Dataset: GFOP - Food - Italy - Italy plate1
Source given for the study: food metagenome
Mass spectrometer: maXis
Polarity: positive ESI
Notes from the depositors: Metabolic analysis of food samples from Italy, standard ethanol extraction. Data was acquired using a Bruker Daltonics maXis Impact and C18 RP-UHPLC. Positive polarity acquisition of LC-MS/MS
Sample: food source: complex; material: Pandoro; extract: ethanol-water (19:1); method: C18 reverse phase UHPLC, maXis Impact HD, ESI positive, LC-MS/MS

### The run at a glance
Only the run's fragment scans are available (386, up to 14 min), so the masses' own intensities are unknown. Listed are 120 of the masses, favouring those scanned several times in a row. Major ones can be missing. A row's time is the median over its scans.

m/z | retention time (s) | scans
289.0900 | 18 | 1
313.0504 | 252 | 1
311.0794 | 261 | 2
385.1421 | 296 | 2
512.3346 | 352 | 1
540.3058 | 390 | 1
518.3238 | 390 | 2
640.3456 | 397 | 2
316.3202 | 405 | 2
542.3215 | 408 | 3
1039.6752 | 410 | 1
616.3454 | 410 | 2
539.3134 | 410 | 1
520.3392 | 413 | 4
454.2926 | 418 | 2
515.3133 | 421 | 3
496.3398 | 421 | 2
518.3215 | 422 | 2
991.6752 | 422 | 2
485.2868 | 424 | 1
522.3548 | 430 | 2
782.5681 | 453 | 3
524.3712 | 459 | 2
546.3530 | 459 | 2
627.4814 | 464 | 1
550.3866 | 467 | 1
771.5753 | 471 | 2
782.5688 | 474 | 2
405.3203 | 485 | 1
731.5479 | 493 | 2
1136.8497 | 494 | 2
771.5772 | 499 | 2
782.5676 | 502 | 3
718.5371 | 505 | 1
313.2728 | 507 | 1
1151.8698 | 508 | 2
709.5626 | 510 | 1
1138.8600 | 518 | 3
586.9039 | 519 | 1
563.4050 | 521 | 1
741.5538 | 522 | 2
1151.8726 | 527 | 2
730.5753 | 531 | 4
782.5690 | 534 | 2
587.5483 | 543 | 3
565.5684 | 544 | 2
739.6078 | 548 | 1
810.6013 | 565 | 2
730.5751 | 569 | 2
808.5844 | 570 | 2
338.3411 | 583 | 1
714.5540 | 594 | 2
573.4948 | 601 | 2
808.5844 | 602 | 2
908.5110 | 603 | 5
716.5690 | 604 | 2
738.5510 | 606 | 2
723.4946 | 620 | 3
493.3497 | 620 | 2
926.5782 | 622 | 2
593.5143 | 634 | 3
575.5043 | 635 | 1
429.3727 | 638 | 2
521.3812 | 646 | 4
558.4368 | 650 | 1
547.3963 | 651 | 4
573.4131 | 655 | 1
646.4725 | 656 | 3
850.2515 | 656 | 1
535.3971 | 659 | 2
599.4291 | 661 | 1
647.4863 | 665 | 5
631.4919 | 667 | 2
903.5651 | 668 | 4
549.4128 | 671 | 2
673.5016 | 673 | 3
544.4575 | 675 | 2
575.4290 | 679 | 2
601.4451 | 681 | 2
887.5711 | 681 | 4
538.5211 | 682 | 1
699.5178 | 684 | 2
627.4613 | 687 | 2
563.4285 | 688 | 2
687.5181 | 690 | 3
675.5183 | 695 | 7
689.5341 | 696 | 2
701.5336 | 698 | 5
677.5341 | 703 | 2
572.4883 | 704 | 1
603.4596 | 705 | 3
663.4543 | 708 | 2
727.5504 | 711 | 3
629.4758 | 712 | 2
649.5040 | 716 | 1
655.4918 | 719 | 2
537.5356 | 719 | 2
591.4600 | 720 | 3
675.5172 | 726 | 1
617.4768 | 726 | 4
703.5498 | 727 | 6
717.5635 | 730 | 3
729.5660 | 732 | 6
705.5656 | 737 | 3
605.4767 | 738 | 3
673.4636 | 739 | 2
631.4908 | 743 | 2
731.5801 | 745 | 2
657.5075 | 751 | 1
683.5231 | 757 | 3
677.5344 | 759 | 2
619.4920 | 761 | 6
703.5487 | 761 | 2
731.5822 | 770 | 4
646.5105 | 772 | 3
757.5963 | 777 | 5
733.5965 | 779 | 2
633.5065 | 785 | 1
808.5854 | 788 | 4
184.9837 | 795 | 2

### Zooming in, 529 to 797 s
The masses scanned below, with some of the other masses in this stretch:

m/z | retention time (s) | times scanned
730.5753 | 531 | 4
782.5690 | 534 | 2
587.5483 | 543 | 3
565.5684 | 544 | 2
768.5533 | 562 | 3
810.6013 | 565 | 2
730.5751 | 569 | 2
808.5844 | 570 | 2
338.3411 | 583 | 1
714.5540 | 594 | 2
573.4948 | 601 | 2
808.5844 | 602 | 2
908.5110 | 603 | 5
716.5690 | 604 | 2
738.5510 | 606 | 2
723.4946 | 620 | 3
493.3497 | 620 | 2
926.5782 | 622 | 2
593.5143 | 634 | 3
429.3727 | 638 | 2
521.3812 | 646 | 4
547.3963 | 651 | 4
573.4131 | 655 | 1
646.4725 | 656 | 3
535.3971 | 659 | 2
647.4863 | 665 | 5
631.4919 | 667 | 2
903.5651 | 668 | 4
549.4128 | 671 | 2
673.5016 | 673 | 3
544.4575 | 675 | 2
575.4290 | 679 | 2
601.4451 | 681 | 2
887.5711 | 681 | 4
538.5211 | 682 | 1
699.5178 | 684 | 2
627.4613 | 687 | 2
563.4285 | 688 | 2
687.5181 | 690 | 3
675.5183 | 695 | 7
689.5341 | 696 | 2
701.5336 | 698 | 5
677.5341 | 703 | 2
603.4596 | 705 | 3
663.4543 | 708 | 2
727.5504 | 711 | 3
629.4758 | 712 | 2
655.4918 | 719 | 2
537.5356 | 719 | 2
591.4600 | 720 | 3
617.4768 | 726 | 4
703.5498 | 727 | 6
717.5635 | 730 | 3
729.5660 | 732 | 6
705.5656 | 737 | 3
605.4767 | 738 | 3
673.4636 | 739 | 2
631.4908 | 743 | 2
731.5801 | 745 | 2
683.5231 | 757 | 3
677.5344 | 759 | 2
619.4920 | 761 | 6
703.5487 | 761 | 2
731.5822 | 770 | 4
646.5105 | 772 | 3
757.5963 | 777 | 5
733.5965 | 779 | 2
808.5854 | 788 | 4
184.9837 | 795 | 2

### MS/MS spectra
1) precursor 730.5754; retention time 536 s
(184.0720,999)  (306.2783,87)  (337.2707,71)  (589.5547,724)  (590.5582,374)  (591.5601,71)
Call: Composition C41H81NO7P+; not identified further.
Peak formulas, by exact mass:
  184.0720 = C5H15NO4P+
  306.2783 = C20H36NO+
  337.2707 = C21H37O3+
  590.5582 = C35H77NO3P+

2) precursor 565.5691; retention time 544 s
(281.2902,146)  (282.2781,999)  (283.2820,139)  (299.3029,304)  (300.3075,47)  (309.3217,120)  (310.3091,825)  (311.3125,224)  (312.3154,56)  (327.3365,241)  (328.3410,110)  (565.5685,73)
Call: Likely formula C36H72N2O2 ([M+H]+, ion C36H73N2O2+).
Possible structures for C36H72N2O2 [M+H]+ (probability):
  N-[2-(hexadecanoylamino)ethyl]octadecanamide, CCCCCCCCCCCCCCCCCC(=O)NCCNC(=O)CCCCCCCCCCCCCCC: 59%
  other: 41%
Peak formulas, by exact mass:
  282.2781 = C18H36NO+
  299.3029 = C18H39N2O+
  309.3217 = C20H41N2+
  310.3091 = C20H40NO+

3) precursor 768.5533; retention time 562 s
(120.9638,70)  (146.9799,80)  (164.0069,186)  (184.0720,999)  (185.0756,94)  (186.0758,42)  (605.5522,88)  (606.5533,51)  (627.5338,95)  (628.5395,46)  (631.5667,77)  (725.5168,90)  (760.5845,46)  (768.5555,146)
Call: Composition C43H79NO8P+; not identified further. Likely class: Glycerophospholipids.
Peak formulas, by exact mass:
  184.0720 = C5H15NO4P+
  768.5555 = precursor

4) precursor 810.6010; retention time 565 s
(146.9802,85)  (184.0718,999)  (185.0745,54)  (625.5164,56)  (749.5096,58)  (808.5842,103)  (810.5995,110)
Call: Likely formula C46H84NO8P ([M+H]+, ion C46H85NO8P+).
Peak formulas, by exact mass:
  184.0718 = C5H15NO4P+
  810.5995 = precursor

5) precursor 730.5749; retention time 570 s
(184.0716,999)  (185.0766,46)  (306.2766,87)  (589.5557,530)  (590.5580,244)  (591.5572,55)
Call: Composition C41H81NO7P+; not identified further.
Peak formulas, by exact mass:
  184.0716 = C5H15NO4P+
  306.2766 = C20H36NO+

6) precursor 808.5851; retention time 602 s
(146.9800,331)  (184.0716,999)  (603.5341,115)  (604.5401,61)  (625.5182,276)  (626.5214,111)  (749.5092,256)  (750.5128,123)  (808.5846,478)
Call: Tentative composition C44H84NNaO8P+. This scan alone may not settle the call.
Peak formulas, by exact mass:
  146.9800 = C2H5NaO4P+
  808.5846 = precursor

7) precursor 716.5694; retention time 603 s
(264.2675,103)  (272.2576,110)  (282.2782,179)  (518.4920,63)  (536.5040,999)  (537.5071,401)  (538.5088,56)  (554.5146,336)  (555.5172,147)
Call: Composition C40H78NO9+; not identified further.

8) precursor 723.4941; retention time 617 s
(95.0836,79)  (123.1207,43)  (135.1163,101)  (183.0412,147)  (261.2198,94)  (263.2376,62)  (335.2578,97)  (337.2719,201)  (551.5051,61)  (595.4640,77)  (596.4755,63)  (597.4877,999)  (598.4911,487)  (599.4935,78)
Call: Likely formula C41H71O8P ([M+H]+, ion C41H72O8P+).

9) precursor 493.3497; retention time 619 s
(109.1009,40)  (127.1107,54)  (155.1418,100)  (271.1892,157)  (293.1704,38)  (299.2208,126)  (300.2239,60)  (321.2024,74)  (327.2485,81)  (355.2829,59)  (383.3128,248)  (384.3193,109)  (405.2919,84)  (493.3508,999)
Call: Small ions: 109.1009 C8H13+. Tentative formulas, best first: C27H50NaO6+, score 0.11.

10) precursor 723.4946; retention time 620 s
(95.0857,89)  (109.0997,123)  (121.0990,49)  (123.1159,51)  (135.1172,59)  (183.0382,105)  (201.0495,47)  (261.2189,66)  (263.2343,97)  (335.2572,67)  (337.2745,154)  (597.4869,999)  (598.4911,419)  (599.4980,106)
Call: Likely formula C41H71O8P ([M+H]+, ion C41H72O8P+).

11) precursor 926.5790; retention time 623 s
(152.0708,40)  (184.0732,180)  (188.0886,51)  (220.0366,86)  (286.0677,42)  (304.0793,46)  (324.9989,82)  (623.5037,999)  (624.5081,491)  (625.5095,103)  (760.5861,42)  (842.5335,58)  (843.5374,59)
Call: [M+H]+ of C49H84NO13P; a weak lead is CCC=CCC=CCC=CCC=CCC=CCC=CCCC(=O)OC(COC(=O)CCCCCCCCCCCCCCC)COP(=O)(O)OCCNCC1(O)OCC(O)C(O)C1O or something close to it. Likely class: Glycerophospholipids.
Peak formulas, by exact mass:
  304.0793 = C15H14NO6+
  623.5037 = C34H71O9+

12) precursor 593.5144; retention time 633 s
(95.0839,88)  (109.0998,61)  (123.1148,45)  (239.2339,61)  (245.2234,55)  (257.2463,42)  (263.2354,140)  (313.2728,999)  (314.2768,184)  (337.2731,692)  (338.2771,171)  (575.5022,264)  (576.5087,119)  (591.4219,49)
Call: Likely formula C37H68O5 ([M+H]+, ion C37H69O5+).
Peak formulas, by exact mass:
  95.0839 = C7H11+
  109.0998 = C8H13+
  123.1148 = C9H15+
  239.2339 = C16H31O+
  245.2234 = C18H29+
  257.2463 = C16H33O2+
  263.2354 = C18H31O+
  313.2728 = C19H37O3+
  575.5022 = C37H67O4+ (H2O lost)
  576.5087 = C37H68O4+•

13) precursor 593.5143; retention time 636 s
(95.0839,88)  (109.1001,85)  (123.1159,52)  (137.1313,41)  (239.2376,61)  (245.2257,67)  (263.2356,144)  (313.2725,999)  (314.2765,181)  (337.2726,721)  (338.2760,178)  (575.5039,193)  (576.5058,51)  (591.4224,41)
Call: Likely formula C37H68O5 ([M+H]+, ion C37H69O5+).
Peak formulas, by exact mass:
  95.0839 = C7H11+
  109.1001 = C8H13+
  123.1159 = C9H15+
  137.1313 = C10H17+
  245.2257 = C18H29+
  263.2356 = C18H31O+
  313.2725 = C19H37O3+
  337.2726 = C21H37O3+

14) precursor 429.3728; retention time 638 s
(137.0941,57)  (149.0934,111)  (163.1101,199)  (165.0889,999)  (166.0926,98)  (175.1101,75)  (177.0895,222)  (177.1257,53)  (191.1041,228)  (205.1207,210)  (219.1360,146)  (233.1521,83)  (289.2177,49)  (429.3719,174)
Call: Composition C29H49O2+; not identified further. Likely class: Prenol lipids.
Peak formulas, by exact mass:
  137.0941 = C9H13O+
  163.1101 = C11H15O+
  165.0889 = C10H13O2+
  175.1101 = C12H15O+
  177.0895 = C11H13O2+
  177.1257 = C12H17O+
  191.1041 = C12H15O2+
  205.1207 = C13H17O2+
  219.1360 = C14H19O2+
  233.1521 = C15H21O2+
  429.3719 = precursor

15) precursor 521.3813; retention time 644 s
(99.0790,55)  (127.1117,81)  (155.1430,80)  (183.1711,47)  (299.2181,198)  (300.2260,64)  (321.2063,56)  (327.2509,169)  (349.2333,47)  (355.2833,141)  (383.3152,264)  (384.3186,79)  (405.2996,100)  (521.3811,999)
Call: No annotation.

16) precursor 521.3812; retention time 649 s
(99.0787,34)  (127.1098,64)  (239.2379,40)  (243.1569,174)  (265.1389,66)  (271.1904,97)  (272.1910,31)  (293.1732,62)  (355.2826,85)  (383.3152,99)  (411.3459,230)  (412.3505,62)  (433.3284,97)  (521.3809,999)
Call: No confident match or formula.

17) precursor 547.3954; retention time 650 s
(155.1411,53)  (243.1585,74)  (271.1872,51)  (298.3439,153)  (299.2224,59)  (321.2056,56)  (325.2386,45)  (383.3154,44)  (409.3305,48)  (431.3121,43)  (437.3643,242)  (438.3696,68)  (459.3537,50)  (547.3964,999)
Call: Composition C31H56NaO6+; not identified further. Another ion of the same compound would help confirm this.

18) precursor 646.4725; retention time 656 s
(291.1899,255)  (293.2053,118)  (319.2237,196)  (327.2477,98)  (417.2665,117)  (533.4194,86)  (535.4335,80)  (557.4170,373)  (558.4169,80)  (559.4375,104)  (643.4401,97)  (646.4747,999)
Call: Tentative composition C35H70NO5P2+.
Peak formulas, by exact mass:
  417.2665 = C22H43O3P2+
  533.4194 = C30H63O3P2+
  557.4170 = C32H63O3P2+ (C3H7NO2 lost)
  558.4169 = C31H62NO3P2+ (C4H8O2 lost)
  559.4375 = C32H65O3P2+ (C3H5NO2 lost)

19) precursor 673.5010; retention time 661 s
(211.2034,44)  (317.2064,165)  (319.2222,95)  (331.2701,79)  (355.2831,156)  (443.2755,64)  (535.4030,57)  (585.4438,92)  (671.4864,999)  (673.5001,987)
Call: Tentative composition C39H70NaO7+. This scan alone may not settle the call.

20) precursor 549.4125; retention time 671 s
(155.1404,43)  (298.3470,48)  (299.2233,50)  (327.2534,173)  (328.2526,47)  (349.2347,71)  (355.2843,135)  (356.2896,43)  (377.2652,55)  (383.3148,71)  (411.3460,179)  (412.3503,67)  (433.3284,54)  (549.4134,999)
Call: No confident match or formula.

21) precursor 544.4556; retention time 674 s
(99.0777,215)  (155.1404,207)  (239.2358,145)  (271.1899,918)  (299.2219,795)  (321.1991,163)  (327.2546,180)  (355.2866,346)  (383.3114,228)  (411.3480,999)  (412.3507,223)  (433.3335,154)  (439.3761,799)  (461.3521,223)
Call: Composition C31H62NO6+; not identified further.
Peak formulas, by exact mass:
  239.2358 = C16H31O+
  271.1899 = C18H25NO+•
  299.2219 = C20H29NO+•
  383.3114 = C23H43O4+
  411.3480 = C28H45NO+•
  439.3761 = C27H51O4+

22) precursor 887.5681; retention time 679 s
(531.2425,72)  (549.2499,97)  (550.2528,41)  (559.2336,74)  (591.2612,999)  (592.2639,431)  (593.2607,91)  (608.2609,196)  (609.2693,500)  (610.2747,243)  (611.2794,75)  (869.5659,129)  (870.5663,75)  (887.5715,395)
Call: Tentative composition C55H75N4O6+. This spectrum alone may not be enough to confirm it.
Possible structures for C55H74N4O6 [M+H]+ (probability):
  Bacteriochlorophyll B, CC=C1c2cc3[nH]c4c(c3C)C(=O)C(C(=O)OC)c4c3nc(cc4[nH]c(cc(n2)C1C)c(C(C)=O)c4C)C(C)C3CCC(=O)OCC=C(C)CCCC(C)CCCC(C)CCCC(C)C: 12%
  C=Cc1c2[nH]c(c1C)C=C1NC(=C3c4[nH]c(c(C)c4C(=O)C3C(=O)OC)C=c3[nH]c(c(C=O)c3CC)=C2)C(CCC(=O)OCC=C(C)CCCC(C)CCCC(C)CCCC(C)C)C1C: 4%
  other: 84%
Peak formulas, by exact mass:
  531.2425 = C31H35N2O6+
  593.2607 = C36H37N2O6+
  608.2609 = C35H36N4O6+•
  609.2693 = C35H37N4O6+

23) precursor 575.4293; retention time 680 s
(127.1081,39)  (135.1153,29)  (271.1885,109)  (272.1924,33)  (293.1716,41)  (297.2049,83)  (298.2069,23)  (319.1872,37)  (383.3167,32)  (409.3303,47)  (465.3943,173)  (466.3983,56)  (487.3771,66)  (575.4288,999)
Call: Small ions: 135.1153 C10H15+.

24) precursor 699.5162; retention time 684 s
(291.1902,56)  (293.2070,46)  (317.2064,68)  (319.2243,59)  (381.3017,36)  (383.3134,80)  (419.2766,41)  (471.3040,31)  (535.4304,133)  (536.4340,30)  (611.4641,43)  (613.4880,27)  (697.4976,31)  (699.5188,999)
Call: Tentative formulas, best first: C41H72NaO7+, score 0.26.

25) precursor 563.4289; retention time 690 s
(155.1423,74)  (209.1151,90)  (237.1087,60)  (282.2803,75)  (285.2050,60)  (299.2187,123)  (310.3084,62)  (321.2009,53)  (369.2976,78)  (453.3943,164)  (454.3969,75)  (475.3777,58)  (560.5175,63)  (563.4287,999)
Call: Small ions: 155.1423 C10H19O+.

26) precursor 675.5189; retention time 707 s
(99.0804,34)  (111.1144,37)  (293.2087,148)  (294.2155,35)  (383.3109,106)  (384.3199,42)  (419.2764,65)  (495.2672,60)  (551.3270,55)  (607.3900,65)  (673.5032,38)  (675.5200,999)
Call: Small ions: 99.0804 C6H11O+. Tentative formulas, best first: C41H71O7+, score 0.20.

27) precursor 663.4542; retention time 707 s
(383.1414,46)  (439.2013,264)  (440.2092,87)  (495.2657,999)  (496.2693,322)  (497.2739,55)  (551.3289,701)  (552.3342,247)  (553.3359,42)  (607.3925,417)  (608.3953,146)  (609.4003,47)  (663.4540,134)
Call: Composition C42H64O4P+; not identified further.

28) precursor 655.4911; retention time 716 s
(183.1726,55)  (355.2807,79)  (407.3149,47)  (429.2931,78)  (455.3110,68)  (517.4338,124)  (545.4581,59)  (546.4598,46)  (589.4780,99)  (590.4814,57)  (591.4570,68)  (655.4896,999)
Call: Likely formula C39H68O6 ([M+Na]+, ion C39H68NaO6+). This scan alone may not settle the call.
Peak formulas, by exact mass:
  183.1726 = C12H23O+
  455.3110 = C27H44NaO4+
  655.4896 = precursor

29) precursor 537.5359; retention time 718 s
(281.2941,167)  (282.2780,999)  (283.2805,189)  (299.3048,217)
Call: [M+H]+ of C34H68N2O2; a weak lead is N-[2-(hexadecanoylamino)ethyl]hexadecanamide, CCCCCCCCCCCCCCCC(=O)NCCNC(=O)CCCCCCCCCCCCCCC or something close to it. Likely class: Fatty Acyls.
Peak formulas, by exact mass:
  281.2941 = C18H37N2+
  282.2780 = C18H36NO+
  299.3048 = C18H39N2O+

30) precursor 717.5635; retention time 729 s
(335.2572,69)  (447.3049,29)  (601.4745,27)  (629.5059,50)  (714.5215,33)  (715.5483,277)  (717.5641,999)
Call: Tentative formulas, best first: C44H77O7+, score 0.40.

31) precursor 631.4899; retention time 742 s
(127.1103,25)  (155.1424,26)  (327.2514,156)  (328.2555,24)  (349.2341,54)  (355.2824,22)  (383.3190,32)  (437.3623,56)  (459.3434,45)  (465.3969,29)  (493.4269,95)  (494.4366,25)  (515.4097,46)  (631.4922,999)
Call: Tentative composition C39H67O6+. This scan alone may not settle the call.

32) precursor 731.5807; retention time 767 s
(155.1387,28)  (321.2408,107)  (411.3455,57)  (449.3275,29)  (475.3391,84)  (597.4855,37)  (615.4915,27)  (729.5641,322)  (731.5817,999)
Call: Tentative formulas, best first: C45H79O7+, score 0.73. Top candidate: [M+H]+ of C45H78O7. Under C45H79O7+: fragments: 615.4915 C39H67O5+, 597.4855 C39H65O4+, 475.3391 C29H47O5+, 411.3455 C25H47O4+, 321.2408 C20H33O3+.

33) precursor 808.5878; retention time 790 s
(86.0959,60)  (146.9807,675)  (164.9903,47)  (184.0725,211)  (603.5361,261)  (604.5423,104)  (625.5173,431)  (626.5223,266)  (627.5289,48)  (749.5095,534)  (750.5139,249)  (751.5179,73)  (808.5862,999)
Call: Neutral losses: C3H9N to 749.5095. Small ions: 86.0959 C5H12N+.

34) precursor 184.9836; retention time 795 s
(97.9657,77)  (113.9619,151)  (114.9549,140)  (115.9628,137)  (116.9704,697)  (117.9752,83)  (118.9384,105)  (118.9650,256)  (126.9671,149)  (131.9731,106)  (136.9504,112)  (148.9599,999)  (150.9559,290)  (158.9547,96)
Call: Likely inorganic or metal-containing ion.

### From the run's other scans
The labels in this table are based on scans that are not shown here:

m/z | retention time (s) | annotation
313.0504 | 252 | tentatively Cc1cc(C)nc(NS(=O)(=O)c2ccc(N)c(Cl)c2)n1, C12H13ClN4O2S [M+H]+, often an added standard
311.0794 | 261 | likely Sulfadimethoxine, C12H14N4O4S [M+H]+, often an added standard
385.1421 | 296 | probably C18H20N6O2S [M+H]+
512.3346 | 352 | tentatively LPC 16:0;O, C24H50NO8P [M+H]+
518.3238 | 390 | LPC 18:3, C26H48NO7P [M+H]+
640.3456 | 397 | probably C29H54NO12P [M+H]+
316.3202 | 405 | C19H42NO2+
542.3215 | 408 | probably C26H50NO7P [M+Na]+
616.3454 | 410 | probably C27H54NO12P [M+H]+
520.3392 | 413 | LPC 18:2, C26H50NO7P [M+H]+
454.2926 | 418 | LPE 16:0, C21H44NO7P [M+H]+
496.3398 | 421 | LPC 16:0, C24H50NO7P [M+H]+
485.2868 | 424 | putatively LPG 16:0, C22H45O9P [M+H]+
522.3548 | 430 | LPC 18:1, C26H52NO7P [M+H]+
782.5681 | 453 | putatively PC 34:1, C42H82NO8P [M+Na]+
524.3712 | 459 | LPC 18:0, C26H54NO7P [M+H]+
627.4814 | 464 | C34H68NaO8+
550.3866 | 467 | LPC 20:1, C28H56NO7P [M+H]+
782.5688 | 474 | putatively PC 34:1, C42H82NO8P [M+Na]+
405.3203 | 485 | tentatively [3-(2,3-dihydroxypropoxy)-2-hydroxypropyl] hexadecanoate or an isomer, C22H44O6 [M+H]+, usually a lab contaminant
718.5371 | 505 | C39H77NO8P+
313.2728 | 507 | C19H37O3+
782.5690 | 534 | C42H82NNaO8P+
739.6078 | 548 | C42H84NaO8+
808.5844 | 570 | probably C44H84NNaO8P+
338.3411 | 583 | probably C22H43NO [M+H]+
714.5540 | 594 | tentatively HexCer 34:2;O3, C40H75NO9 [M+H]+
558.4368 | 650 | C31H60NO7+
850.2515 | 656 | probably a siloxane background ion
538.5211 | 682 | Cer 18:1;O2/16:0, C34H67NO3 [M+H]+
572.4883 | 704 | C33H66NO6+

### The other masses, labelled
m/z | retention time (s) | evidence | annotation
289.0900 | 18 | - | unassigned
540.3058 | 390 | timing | probably [M+Na]+ of the molecule that gives 518.3238 (LPC 18:3)
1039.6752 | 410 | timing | probably [2M+H]+ of the molecule that gives 520.3392 (LPC 18:2)
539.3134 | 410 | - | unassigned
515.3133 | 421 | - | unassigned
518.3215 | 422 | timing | probably [M+Na]+ of the molecule that gives 496.3398 (LPC 16:0)
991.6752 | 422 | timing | probably [2M+H]+ of the molecule that gives 496.3398 (LPC 16:0)
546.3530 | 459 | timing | probably [M+Na]+ of the molecule that gives 524.3712 (LPC 18:0)
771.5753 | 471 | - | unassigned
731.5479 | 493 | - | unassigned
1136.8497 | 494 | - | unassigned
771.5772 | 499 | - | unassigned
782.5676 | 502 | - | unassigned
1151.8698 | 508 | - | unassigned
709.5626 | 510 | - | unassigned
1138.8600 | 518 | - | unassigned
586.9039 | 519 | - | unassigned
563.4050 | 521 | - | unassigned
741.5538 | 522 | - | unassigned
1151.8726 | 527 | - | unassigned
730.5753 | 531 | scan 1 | C41H81NO7P+
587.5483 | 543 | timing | probably [M+Na]+ of the molecule that gives 565.5684 (C36H72N2O2)
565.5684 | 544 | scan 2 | probably C36H72N2O2 [M+H]+
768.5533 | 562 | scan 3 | C43H79NO8P+
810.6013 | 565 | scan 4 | probably C46H84NO8P [M+H]+
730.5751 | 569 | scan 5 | C41H81NO7P+
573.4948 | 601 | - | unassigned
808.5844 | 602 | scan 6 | tentatively C44H84NNaO8P+
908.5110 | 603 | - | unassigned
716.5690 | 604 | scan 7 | probably C40H78NO9+
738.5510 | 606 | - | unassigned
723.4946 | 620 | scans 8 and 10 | probably C41H71O8P [M+H]+
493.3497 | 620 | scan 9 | unassigned
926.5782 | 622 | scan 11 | tentatively CCC=CCC=CCC=CCC=CCC=CCC=CCCC(=O)OC(COC(=O)CCCCCCCCCCCCCCC)COP(=O)(O)OCCNCC1(O)OCC(O)C(O)C1O or an isomer, C49H84NO13P [M+H]+
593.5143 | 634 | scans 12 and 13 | probably C37H68O5 [M+H]+
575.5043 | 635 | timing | probably [M+H-H2O]+ of the molecule that gives 593.5143 (C37H68O5)
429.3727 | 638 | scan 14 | C29H49O2+
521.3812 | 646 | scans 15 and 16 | unassigned
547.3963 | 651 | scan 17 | probably C31H56NaO6+
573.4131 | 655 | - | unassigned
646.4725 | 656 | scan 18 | tentatively C35H70NO5P2+
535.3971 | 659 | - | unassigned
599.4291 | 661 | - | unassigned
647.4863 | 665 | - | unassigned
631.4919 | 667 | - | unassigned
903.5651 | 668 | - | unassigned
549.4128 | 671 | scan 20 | unassigned
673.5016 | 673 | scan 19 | tentatively C39H70NaO7+
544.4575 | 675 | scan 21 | C31H62NO6+
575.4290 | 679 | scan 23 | unassigned
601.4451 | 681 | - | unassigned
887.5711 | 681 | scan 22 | tentatively C55H75N4O6+
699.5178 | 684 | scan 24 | unassigned
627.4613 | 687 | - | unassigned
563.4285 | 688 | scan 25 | unassigned
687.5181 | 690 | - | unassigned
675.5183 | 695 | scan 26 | unassigned
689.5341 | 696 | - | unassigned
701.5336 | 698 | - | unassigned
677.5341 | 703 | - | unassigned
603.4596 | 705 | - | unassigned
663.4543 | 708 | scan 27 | probably C42H64O4P+
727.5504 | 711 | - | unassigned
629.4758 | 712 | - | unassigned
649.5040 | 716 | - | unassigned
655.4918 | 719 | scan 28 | probably C39H68O6 [M+Na]+
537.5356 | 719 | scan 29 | tentatively N-[2-(hexadecanoylamino)ethyl]hexadecanamide or an isomer, C34H68N2O2 [M+H]+, usually a lab contaminant
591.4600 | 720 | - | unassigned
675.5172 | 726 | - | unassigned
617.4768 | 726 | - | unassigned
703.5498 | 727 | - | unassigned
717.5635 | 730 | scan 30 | unassigned
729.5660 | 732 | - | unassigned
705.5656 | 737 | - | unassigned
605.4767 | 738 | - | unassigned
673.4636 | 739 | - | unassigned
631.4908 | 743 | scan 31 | tentatively C39H67O6+
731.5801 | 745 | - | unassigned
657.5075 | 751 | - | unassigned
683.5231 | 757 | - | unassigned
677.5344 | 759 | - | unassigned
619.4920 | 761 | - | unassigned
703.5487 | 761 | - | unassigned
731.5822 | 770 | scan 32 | unassigned
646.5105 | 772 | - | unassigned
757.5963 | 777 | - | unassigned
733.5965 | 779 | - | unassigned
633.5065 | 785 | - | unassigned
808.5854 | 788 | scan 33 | unassigned
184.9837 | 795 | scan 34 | probably an inorganic or metal-containing ion

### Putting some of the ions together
- At 390 s, 2 masses probably come from one molecule, LPC 18:3 (C26H48NO7P): 518.3238 [M+H]+ and 540.3058 [M+Na]+.
- At 413 s, 2 masses probably come from one molecule, LPC 18:2 (C26H50NO7P): 520.3392 [M+H]+ and 1039.6752 [2M+H]+.
- At 421 s, 3 masses probably come from one molecule, LPC 16:0 (C24H50NO7P): 496.3398 [M+H]+, 518.3215 [M+Na]+ and 991.6752 [2M+H]+.
- At 459 s, 2 masses probably come from one molecule, LPC 18:0 (C26H54NO7P): 524.3712 [M+H]+ and 546.3530 [M+Na]+.
- At 544 s, 2 masses probably come from one molecule, C36H72N2O2: 565.5684 [M+H]+ and 587.5483 [M+Na]+.
- At 634 s, 2 masses probably come from one molecule, C37H68O5: 593.5143 [M+H]+ and 575.5043 [M+H-H2O]+.